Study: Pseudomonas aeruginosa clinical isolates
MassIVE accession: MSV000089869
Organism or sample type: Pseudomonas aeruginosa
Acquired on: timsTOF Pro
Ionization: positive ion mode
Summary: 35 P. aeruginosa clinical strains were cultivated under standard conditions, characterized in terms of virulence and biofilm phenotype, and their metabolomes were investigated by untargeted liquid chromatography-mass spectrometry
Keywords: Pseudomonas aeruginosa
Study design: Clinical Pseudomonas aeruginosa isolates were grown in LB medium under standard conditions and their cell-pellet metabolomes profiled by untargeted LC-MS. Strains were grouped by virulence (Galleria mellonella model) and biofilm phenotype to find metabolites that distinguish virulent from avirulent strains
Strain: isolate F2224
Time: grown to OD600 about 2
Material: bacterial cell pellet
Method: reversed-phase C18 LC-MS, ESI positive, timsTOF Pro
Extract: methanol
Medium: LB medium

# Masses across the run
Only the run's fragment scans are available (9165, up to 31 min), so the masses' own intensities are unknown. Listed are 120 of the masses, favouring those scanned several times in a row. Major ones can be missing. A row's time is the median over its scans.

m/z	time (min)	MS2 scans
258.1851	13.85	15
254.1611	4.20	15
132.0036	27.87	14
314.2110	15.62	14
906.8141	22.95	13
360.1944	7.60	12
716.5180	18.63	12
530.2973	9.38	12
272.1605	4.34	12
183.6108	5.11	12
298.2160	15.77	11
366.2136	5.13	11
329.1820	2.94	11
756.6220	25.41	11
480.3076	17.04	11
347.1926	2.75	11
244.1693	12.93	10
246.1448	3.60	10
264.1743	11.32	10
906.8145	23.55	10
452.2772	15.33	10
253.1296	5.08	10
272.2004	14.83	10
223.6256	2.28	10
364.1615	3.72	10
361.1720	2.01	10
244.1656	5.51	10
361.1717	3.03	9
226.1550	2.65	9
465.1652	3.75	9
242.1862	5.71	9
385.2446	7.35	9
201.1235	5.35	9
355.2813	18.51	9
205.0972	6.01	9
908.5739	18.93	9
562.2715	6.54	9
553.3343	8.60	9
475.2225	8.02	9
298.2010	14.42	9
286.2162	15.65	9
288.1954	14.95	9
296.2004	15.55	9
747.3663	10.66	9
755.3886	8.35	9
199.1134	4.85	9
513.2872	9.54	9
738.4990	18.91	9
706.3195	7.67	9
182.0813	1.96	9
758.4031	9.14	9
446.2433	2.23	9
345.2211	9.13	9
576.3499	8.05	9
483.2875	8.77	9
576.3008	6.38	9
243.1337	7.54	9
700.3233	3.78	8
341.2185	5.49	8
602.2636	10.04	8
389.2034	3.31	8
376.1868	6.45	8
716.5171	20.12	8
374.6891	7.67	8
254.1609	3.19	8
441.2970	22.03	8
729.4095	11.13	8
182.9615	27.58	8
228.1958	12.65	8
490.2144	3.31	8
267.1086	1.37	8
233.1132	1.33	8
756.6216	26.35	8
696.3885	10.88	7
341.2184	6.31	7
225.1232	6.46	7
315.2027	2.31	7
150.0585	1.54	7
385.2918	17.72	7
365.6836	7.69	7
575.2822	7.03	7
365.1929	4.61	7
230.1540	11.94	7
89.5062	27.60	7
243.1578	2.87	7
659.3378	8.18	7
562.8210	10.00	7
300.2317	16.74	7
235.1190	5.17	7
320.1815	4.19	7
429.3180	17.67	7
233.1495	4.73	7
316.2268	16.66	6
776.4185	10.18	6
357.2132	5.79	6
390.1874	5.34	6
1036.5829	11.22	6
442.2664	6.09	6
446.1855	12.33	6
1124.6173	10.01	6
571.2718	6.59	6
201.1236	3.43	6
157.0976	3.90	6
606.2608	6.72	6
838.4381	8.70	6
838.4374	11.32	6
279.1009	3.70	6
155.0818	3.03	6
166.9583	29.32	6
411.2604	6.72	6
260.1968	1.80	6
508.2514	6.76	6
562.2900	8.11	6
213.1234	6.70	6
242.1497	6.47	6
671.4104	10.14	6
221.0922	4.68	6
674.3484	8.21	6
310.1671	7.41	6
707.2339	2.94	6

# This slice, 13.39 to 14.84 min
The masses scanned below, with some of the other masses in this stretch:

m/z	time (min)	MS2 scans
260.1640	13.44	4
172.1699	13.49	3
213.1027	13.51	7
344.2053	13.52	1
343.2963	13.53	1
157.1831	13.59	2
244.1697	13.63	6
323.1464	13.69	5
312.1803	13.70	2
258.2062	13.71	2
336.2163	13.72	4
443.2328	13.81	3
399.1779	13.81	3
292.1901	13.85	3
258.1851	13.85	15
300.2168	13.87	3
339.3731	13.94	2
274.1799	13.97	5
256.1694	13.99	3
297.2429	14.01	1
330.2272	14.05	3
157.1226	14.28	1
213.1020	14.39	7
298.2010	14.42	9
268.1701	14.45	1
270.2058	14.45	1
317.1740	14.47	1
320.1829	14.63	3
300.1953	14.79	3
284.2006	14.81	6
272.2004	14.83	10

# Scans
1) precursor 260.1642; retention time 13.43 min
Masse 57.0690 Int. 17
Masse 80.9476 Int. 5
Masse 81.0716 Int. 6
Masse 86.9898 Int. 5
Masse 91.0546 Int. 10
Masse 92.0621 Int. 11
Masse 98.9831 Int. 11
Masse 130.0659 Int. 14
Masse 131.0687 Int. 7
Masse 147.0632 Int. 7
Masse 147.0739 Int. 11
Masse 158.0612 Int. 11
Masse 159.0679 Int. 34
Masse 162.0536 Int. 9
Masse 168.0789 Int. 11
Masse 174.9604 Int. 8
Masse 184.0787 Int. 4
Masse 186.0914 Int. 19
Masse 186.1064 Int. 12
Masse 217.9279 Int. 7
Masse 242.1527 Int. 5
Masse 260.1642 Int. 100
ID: Ion C16H22NO2+, likely [M+H]+ of C16H21NO2; structure open.
Annotated peaks:
- 57.0690 C4H9+
- 91.0546 C7H7+
- 92.0621 C7H8+•
- 130.0659 C9H8N+
- 158.0612 C10H8NO+
- 159.0679 C10H9NO+•
- 186.0914 C12H12NO+
- 260.1642 C16H22NO2+ (precursor)
Candidates for C16H21NO2 [M+H]+, with the chance of each:
- 2-heptyl-3-hydroxy-3H-quinolin-4-one, CCCCCCCC1=Nc2ccccc2C(=O)C1O 44%
- 2-(1-benzofuran-2-yl)-4-tert-butylmorpholine, CC(C)(C)N1CCOC(c2cc3ccccc3o2)C1 3%
- 4-(2-butoxyethoxy)naphthalen-1-amine, CCCCOCCOc1ccc(N)c2ccccc12 3%
- other 50%

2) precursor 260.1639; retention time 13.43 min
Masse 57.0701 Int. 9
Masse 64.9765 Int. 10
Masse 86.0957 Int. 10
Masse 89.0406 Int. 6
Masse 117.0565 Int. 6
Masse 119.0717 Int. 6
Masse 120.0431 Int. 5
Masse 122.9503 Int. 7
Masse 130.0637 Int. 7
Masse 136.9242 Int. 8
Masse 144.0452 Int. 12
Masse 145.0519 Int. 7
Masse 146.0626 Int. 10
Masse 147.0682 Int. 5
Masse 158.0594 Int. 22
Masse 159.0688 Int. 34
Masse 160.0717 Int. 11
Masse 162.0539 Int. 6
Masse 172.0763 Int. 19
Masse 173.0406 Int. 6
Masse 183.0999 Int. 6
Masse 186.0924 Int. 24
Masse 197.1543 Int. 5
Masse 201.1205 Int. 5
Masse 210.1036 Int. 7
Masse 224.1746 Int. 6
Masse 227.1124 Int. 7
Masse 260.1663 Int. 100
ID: Ion C16H22NO2+, likely [M+H]+ of C16H21NO2; structure open. Likely class: Quinolines and derivatives.
Annotated peaks:
- 57.0701 C4H9+
- 86.0957 C5H12N+
- 117.0565 C8H7N+•
- 144.0452 C9H6NO+
- 145.0519 C9H7NO+•
- 147.0682 C9H9NO+•
- 158.0594 C10H8NO+
- 159.0688 C10H9NO+•
- 172.0763 C11H10NO+
- 186.0924 C12H12NO+
- 210.1036 C15H14O+•
- 260.1663 C16H22NO2+ (precursor)
Candidates for C16H21NO2 [M+H]+, with the chance of each:
- 2-(7-hydroxyheptyl)-1H-quinolin-4-one, O=c1cc(CCCCCCCO)[nH]c2ccccc12 19%
- 2-heptyl-3-hydroxy-3H-quinolin-4-one, CCCCCCCC1=Nc2ccccc2C(=O)C1O 4%
- other 77%

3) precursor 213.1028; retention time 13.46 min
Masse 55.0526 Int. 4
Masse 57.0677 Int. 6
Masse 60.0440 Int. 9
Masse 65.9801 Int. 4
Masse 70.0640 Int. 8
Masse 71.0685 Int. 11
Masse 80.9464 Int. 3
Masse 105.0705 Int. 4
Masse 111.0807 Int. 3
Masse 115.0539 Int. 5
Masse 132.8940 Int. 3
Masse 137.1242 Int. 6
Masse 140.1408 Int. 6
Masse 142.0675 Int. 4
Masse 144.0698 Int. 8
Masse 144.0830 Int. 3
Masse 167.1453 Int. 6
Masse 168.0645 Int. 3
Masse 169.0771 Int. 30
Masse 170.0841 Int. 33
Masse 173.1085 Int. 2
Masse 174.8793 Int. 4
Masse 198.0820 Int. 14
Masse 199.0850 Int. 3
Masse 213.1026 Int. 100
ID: Ion C13H13N2O+, likely [M+H]+ of C13H12N2O; structure open.

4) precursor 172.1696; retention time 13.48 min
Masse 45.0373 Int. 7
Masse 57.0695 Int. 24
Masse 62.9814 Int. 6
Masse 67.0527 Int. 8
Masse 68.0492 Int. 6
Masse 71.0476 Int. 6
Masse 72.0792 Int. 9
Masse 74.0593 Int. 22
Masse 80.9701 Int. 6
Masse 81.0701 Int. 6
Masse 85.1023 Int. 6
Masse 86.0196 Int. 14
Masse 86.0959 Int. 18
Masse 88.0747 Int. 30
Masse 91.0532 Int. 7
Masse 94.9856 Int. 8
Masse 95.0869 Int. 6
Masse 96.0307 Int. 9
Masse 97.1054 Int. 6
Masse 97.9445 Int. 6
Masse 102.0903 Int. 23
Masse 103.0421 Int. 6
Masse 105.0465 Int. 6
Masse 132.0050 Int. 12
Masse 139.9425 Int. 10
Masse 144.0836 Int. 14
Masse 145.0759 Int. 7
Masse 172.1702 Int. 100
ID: Ion C10H22NO+, likely [M+H]+ of C10H21NO; structure open.

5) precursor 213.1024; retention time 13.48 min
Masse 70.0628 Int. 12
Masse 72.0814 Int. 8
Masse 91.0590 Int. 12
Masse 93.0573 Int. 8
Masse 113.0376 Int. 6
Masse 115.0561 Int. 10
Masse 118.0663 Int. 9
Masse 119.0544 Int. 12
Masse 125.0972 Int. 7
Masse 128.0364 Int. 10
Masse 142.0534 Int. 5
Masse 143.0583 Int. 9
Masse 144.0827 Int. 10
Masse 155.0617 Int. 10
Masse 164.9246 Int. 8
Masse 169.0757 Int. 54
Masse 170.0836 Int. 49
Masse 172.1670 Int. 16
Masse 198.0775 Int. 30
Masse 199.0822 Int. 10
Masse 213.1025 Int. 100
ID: Ion formula C13H13N2O+; adduct and structure open. A better scan would help confirm this.

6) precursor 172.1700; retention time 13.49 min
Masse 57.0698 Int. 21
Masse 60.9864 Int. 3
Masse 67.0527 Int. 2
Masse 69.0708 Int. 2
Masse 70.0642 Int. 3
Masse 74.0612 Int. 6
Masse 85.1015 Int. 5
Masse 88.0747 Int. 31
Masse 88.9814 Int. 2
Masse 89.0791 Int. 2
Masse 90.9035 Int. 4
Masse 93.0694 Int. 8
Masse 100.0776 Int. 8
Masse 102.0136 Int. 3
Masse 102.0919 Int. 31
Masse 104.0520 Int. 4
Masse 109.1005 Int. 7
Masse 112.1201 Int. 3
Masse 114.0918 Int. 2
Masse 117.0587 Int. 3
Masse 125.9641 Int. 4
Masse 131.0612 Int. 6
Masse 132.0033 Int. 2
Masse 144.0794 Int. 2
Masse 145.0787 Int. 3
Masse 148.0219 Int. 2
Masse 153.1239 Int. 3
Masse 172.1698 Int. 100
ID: Ion C10H22NO+, likely [M+H]+ of C10H21NO; structure open.
Annotated peaks:
- 57.0698 C4H9+
- 69.0708 C5H9+
- 85.1015 C6H13+
- 93.0694 C7H9+
- 102.0919 C5H12NO+
- 109.1005 C8H13+
- 114.0918 C6H12NO+
- 172.1698 C10H22NO+ (precursor)
Candidates for C10H21NO [M+H]+, with the chance of each:
- Decanamide, CCCCCCCCCC(N)=O 31%
- other 69%

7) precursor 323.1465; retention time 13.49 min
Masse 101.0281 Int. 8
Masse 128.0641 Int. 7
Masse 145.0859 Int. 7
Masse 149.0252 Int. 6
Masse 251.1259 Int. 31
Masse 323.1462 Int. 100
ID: Tentative composition C15H24NaO6+.
Annotated peaks:
- 145.0859 C7H13O3+
- 251.1259 C12H20NaO4+
- 323.1462 C15H24NaO6+ (precursor)

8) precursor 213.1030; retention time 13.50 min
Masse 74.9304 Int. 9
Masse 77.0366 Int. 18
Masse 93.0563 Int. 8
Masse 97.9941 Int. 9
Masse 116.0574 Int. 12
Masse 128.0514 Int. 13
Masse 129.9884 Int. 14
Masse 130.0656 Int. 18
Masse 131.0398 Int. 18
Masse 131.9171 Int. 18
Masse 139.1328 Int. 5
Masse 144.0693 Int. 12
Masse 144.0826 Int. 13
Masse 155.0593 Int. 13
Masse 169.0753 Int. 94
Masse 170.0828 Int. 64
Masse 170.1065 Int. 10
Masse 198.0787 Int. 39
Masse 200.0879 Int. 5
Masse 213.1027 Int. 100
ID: Ion formula C13H13N2O+; adduct and structure open. A better scan would help confirm this.

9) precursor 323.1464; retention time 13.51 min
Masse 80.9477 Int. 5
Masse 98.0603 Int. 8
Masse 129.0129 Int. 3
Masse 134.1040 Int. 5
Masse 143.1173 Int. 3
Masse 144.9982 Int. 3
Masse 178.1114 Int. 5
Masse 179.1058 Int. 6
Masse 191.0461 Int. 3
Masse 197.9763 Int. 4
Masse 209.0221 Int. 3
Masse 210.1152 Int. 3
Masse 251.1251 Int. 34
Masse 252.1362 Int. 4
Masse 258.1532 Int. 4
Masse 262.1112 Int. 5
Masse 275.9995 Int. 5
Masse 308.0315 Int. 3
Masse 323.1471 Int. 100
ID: Tentative composition C15H24NaO6+. A better scan would help confirm this.

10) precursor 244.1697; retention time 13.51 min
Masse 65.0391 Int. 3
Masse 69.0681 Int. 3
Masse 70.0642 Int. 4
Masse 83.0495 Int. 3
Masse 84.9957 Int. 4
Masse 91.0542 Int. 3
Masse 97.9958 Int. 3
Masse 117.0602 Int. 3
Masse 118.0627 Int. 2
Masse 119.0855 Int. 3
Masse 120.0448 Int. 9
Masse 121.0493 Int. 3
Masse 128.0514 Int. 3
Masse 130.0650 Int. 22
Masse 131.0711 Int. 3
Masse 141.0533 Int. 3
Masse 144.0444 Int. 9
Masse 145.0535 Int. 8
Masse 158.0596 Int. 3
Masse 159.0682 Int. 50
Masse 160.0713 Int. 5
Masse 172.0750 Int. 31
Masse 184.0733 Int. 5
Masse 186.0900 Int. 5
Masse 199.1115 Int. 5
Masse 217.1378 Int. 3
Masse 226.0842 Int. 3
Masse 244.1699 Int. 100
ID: Likely HHQ, CCCCCCCc1cc(=O)c2ccccc2[nH]1 (C16H21NO, [M+H]+). Likely class: Quinolines and derivatives.
Annotated peaks:
- 65.0391 C5H5+
- 83.0495 C5H7O+
- 91.0542 C7H7+
- 119.0855 C9H11+
- 120.0448 C7H6NO+
- 130.0650 C9H8N+
- 144.0444 C9H6NO+ (piece *c1cc(=O)c2ccccc2[nH]1)
- 158.0596 C10H8NO+ (piece *Cc1cc(=O)c2ccccc2[nH]1)
- 159.0682 C10H9NO+•
- 199.1115 C14H15O+
- 244.1699 C16H22NO+ (precursor)
Candidates for C16H21NO [M+H]+, with the chance of each:
- HHQ, CCCCCCCc1cc(=O)c2ccccc2[nH]1 82%
- other 18%

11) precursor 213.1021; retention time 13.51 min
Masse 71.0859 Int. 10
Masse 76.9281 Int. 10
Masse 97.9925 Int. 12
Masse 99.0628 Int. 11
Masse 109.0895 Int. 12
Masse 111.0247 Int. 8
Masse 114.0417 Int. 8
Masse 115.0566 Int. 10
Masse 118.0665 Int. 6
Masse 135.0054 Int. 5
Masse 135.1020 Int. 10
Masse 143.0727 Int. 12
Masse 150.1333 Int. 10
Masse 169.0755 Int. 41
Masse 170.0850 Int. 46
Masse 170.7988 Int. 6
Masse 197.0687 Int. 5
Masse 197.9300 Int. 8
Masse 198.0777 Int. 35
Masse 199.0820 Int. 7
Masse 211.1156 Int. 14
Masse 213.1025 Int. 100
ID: Ion C13H13N2O+, likely [M+H]+ of C13H12N2O; structure open.

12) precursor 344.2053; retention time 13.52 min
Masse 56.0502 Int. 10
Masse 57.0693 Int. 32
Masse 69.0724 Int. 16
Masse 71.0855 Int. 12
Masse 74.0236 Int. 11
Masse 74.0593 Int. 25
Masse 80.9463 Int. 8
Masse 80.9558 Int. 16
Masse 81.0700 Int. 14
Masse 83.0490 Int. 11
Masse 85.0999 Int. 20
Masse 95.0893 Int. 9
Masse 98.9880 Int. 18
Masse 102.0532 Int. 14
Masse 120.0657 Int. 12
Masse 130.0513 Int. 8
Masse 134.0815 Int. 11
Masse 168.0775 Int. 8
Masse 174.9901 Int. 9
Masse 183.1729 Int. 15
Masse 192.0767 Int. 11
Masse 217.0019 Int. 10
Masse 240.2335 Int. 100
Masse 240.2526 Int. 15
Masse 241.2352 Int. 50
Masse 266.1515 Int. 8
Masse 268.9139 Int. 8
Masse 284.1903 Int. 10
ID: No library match. No formula scored well. Small ions: 134.0815 C5H12NO3+, 120.0657 C4H10NO3+, 81.0700 C6H9+, 74.0593 C3H8NO+, 74.0236 C2H4NO2+, 71.0855 C5H11+, 57.0693 C4H9+, 56.0502 C3H6N+.

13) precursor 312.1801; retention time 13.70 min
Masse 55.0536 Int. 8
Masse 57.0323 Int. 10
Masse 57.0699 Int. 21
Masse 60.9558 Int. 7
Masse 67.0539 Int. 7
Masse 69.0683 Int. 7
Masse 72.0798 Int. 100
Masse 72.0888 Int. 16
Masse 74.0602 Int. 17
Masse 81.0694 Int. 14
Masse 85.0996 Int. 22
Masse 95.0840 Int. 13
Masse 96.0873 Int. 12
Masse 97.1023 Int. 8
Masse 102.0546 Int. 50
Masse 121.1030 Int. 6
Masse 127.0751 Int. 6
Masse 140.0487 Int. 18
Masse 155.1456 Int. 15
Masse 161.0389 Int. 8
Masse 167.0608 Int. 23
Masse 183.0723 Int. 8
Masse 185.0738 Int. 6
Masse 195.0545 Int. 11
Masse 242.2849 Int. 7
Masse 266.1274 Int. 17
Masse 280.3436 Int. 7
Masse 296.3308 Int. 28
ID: Tentative composition C16H26NO5+.

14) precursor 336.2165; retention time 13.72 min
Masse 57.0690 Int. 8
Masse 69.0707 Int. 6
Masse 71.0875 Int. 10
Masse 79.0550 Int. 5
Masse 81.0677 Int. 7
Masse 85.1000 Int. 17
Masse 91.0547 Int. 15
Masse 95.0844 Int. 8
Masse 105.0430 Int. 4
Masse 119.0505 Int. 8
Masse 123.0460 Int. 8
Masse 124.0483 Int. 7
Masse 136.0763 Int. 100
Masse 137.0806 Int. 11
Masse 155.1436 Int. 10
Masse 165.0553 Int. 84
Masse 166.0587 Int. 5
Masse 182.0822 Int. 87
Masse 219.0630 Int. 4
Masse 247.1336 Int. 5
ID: Level 3: C19H29NO4 | [M+H]+ | C10:0 N-Acyl Tyrosine or isomer | CCCCCCCCCC(=O)NC(Cc1ccc(O)cc1)C(=O)O.
Annotated peaks:
- 91.0547 C7H7+
- 136.0763 C8H10NO+
- 155.1436 C10H19O+
- 165.0553 C9H9O3+
- 182.0822 C9H12NO3+

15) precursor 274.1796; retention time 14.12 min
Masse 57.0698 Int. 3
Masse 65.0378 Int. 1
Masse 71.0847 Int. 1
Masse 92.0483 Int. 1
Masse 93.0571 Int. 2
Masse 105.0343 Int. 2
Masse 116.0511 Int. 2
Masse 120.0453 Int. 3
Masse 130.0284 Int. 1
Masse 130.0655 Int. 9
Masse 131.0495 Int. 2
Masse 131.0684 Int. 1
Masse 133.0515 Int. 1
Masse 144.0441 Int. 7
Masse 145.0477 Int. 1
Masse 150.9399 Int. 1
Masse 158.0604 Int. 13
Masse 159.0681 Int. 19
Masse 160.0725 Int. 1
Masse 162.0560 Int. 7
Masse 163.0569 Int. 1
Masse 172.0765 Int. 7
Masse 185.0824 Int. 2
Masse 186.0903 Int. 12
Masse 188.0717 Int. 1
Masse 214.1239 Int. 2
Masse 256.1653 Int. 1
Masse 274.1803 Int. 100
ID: Ion C17H24NO2+, likely [M+H]+ of C17H23NO2; structure open. Likely class: Quinolines and derivatives.
Annotated peaks:
- 57.0698 C4H9+
- 65.0378 C5H5+
- 71.0847 C5H11+
- 105.0343 C7H5O+
- 120.0453 C7H6NO+
- 130.0655 C9H8N+
- 131.0495 C9H7O+
- 144.0441 C9H6NO+
- 158.0604 C10H8NO+
- 159.0681 C10H9NO+•
- 162.0560 C9H8NO2+
- 172.0765 C11H10NO+
- 188.0717 C11H10NO2+
- 214.1239 C14H16NO+
- 274.1803 C17H24NO2+ (precursor)
Candidates for C17H23NO2 [M+H]+, with the chance of each:
- 2-n-octyl-4-hydroxyquinoline N-oxide, CCCCCCCCc1cc(O)c2ccccc2[n+]1[O-] 23%
- 2-heptyl-1-methoxy-4(1H)-quinolinone, CCCCCCCc1cc(=O)c2ccccc2n1OC 3%
- other 74%

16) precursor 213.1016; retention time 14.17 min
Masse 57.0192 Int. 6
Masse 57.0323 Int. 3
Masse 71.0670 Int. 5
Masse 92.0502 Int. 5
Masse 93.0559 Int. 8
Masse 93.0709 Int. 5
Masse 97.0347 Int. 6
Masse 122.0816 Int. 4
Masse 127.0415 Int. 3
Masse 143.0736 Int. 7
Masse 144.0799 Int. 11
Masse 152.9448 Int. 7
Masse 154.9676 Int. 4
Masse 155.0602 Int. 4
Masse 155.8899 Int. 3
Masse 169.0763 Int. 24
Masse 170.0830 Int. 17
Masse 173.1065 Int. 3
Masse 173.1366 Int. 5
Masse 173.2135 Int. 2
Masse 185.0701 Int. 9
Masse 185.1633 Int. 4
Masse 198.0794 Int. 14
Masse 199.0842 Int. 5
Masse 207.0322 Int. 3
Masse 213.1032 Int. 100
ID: Ion C13H13N2O+, likely [M+H]+ of C13H12N2O; structure open.

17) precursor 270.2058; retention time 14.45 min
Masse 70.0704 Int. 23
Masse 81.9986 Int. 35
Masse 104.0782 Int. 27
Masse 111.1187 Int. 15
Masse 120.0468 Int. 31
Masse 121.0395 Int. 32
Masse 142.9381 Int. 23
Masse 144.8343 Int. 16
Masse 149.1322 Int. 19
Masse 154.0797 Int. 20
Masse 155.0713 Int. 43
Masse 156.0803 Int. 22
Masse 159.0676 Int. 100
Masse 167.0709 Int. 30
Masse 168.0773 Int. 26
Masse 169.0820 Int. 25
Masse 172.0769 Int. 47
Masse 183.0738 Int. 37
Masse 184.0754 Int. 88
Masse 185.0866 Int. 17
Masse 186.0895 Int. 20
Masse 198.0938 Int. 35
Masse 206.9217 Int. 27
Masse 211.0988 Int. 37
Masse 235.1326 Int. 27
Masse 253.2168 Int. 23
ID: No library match. No formula scored well. Small ions: 155.0713 C8H11O3+, 149.1322 C11H17+.

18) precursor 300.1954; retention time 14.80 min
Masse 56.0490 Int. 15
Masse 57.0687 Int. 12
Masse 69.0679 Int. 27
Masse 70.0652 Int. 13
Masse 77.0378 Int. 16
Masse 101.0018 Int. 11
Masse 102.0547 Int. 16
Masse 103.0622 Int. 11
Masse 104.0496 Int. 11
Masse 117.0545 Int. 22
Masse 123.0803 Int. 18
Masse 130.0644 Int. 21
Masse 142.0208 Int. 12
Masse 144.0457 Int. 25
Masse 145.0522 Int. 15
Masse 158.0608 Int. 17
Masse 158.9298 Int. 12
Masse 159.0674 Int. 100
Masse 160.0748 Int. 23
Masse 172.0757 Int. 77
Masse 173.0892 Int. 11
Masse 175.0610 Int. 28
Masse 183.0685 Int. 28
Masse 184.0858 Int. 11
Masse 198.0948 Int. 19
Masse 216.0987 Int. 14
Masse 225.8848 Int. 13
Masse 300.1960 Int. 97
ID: Ion formula C19H26NO2+; adduct and structure open.
Annotated peaks:
- 56.0490 C3H6N+
- 70.0652 C4H8N+
- 77.0378 C6H5+
- 102.0547 C4H8NO2+
- 104.0496 C7H6N+
- 123.0803 C8H11O+
- 130.0644 C9H8N+
- 145.0522 C9H7NO+•
- 158.0608 C10H8NO+
- 159.0674 C10H9NO+•
- 172.0757 C11H10NO+
- 183.0685 C12H9NO+•
- 300.1960 C19H26NO2+ (precursor)
Candidates for C19H25NO2 [M+H]+, with the chance of each:
- 1-hydroxy-3-methyl-2-[(E)-non-2-enyl]quinolin-4-one, CCCCCCC=CCc1c(C)c(=O)c2ccccc2n1O 6%
- CC(=O)CCCCCCCCc1cc(=O)c2ccccc2[nH]1 (in silico) 5%
- other 89%

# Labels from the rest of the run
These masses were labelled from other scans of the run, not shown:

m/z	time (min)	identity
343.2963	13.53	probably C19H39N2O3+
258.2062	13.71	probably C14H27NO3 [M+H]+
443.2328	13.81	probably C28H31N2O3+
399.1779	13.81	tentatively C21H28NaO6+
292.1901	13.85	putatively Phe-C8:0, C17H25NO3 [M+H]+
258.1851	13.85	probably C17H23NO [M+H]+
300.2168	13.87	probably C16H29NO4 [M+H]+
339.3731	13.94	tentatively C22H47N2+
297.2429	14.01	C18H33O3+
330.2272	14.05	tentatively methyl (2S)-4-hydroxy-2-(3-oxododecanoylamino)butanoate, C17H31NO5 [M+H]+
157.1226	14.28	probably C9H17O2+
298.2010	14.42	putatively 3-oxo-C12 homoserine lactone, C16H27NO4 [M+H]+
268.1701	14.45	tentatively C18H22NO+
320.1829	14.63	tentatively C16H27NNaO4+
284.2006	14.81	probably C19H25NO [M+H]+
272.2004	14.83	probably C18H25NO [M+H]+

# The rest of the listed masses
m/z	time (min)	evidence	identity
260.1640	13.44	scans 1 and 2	probably C16H21NO2 [M+H]+
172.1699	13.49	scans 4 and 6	probably C10H21NO [M+H]+
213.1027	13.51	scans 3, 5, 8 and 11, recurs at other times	probably C13H12N2O [M+H]+ (perhaps background, or a peak's tail)
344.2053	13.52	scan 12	no label
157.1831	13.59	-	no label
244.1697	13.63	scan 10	likely HHQ, C16H21NO [M+H]+
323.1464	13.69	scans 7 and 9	tentatively C15H24NaO6+
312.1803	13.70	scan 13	tentatively C16H26NO5+
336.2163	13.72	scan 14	tentatively C10:0 N-Acyl Tyrosine or an isomer, C19H29NO4 [M+H]+
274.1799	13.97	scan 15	probably C17H23NO2 [M+H]+
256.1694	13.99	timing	probably [M+H-H2O]+ of the molecule that gives 274.1799 (C17H23NO2)
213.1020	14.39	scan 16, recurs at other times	probably C13H12N2O [M+H]+ (perhaps background, or a peak's tail)
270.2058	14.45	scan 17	no label
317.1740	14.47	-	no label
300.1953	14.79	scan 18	C19H26NO2+

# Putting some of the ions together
- At 13.97 min, 2 masses probably come from one molecule, C17H23NO2: 274.1799 [M+H]+ and 256.1694 [M+H-H2O]+.